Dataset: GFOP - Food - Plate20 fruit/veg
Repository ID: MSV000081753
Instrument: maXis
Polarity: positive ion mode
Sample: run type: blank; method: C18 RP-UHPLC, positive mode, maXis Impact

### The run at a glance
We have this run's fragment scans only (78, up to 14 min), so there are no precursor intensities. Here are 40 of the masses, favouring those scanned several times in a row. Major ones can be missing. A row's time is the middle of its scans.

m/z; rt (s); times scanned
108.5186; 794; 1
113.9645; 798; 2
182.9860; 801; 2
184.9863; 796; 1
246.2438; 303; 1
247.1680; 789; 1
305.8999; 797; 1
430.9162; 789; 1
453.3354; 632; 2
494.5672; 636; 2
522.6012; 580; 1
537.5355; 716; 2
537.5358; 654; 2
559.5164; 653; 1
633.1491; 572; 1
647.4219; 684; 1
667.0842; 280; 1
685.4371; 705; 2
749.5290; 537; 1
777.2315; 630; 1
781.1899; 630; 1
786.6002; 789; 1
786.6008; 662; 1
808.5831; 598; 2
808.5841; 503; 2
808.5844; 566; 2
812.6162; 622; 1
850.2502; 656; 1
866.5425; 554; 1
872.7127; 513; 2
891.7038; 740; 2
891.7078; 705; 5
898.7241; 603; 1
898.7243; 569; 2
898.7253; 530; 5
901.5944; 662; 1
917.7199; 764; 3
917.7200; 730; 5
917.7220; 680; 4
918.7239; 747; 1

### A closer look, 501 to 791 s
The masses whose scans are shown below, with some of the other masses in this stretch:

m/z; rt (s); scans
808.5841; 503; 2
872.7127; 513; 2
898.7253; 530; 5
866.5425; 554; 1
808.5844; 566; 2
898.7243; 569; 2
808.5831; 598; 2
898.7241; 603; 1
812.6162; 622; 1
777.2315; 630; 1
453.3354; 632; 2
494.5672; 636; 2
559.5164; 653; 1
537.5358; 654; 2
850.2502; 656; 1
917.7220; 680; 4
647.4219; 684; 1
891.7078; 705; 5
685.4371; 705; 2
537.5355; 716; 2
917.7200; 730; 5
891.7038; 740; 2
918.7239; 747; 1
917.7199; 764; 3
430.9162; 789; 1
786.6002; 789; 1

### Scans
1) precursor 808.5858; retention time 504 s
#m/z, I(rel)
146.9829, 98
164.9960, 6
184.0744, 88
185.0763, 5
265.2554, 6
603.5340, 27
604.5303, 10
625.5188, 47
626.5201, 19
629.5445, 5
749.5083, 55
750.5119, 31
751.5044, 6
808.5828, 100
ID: Tentative composition C44H84NNaO8P+. A better scan would help confirm this.
Peak formulas, by exact mass: 146.9829: C2H5NaO4P+; 749.5083: C41H75NaO8P+; 750.5119: C41H76NaO8P+•; 808.5828: C44H84NNaO8P+ precursor

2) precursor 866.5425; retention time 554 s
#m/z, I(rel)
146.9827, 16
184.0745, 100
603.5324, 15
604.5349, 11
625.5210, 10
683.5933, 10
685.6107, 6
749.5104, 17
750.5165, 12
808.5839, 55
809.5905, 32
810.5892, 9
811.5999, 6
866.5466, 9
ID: Tentative composition C43H81NO14P+. Another ion of the same compound would help confirm this.
Peak formulas, by exact mass: 603.5324: C39H71O4+; 749.5104: C42H71NO10+•; 866.5466: C43H81NO14P+ precursor

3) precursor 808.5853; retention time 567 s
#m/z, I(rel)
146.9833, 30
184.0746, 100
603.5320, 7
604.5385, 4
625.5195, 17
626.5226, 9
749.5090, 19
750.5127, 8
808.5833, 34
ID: Tentative composition C44H84NNaO8P+. Class: Glycerophospholipids. A better scan would help confirm this.
Peak formulas, by exact mass: 146.9833: C4H4O4P+; 749.5090: C41H75NaO8P+; 808.5833: C44H84NNaO8P+ precursor

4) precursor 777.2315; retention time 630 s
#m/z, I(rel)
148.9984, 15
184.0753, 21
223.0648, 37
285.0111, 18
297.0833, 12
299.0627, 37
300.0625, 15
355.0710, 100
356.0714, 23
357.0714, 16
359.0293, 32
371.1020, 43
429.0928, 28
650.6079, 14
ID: Likely siloxane background ion.

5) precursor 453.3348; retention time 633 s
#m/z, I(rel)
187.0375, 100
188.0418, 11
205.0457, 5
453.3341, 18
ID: Tentative composition C28H46NaO3+.
Peak formulas, by exact mass: 187.0375: C9H8NaO3+; 453.3341: C28H46NaO3+ precursor
Ranked candidates for C28H46O3 [M+Na]+: Cc1c(O)cc2c(c1C=O)OC(C)(CCCC(C)CCCC(C)CCCC(C)C)CC2 0.11; Cc1cc(O)c(C=O)c2c1OC(C)(CCCC(C)CCCC(C)CCCC(C)C)CC2 0.10; CC(=O)c1c(O)ccc2c1OC(C)(CCCC(C)CCCC(C)CCCC(C)C)CC2 0.06; CC(=O)c1cc2c(cc1O)OC(C)(CCCC(C)CCCC(C)CCCC(C)C)CC2 0.04; something else 0.69

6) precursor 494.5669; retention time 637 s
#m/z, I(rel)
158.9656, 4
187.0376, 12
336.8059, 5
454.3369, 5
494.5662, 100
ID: Tentative composition C34H72N+.

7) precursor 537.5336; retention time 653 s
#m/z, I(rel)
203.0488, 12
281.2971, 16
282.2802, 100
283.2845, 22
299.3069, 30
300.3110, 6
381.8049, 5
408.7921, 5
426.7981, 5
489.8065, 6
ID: [M+H]+ of C34H68N2O2; a weak lead is N-[2-(hexadecanoylamino)ethyl]hexadecanamide, CCCCCCCCCCCCCCCC(=O)NCCNC(=O)CCCCCCCCCCCCCCC or something close to it. Class: Fatty Acyls.
Peak formulas, by exact mass: 281.2971: C18H37N2+; 282.2802: C18H36NO+; 299.3069: C18H39N2O+

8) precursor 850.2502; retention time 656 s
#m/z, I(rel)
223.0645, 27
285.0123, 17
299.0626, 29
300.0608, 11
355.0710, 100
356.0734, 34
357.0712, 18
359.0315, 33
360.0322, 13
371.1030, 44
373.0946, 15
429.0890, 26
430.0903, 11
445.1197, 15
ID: Likely siloxane background ion.

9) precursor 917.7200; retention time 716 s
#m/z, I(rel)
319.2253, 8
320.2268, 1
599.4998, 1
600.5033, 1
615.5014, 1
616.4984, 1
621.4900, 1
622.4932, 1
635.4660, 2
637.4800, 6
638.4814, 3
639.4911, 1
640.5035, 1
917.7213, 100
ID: Tentative composition C57H98NaO7+.
Peak formulas, by exact mass: 615.5014: C39H67O5+; 621.4900: C41H65O4+; 639.4911: C39H68NaO5+; 917.7213: C57H98NaO7+ precursor

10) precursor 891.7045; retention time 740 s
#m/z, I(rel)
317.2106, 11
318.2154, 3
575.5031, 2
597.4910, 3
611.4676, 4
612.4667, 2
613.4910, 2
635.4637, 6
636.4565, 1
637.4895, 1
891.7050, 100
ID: Tentative composition C55H96NaO7+.
Peak formulas, by exact mass: 597.4910: C39H65O4+; 613.4910: C41H66NaO2+; 635.4637: C39H64NaO5+; 891.7050: C55H96NaO7+ precursor

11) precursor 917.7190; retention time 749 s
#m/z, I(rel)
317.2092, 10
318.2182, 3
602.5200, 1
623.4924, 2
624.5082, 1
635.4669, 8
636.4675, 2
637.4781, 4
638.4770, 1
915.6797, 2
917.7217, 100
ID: Tentative composition C57H98NaO7+.
Peak formulas, by exact mass: 623.4924: C37H67O7+; 917.7217: C57H98NaO7+ precursor

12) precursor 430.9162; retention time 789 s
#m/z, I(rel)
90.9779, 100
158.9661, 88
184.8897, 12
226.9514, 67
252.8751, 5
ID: Likely salt cluster ion.

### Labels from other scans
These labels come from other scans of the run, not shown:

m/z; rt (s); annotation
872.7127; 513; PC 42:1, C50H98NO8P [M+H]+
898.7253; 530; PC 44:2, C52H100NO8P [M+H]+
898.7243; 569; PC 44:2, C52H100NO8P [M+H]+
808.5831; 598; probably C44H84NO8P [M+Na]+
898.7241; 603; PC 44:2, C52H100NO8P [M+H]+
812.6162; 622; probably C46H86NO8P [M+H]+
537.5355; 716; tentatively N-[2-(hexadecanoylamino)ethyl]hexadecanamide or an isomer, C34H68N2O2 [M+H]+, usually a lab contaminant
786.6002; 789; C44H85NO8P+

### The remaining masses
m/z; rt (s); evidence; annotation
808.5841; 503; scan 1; tentatively C44H84NNaO8P+
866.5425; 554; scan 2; tentatively C43H81NO14P+
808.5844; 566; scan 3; tentatively C44H84NNaO8P+
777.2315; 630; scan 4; probably a siloxane background ion
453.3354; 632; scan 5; tentatively C28H46NaO3+
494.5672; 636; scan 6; tentatively C34H72N+
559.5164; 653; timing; probably [M+Na]+ of the molecule that gives 537.5358 (tentatively N-[2-(hexadecanoylamino)ethyl]hexadecanamide or an isomer), usually a lab contaminant
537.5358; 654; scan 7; tentatively N-[2-(hexadecanoylamino)ethyl]hexadecanamide or an isomer, C34H68N2O2 [M+H]+, usually a lab contaminant
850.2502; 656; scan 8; probably a siloxane background ion
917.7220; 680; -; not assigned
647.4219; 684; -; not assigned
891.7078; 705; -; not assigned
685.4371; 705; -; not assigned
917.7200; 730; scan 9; tentatively C57H98NaO7+
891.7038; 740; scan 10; tentatively C55H96NaO7+
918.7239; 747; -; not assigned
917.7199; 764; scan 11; tentatively C57H98NaO7+
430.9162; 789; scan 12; probably a salt cluster ion

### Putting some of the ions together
- At 654 s, 2 masses probably come from one molecule, tentatively N-[2-(hexadecanoylamino)ethyl]hexadecanamide or an isomer (C34H68N2O2), usually a lab contaminant: 537.5358 [M+H]+ and 559.5164 [M+Na]+.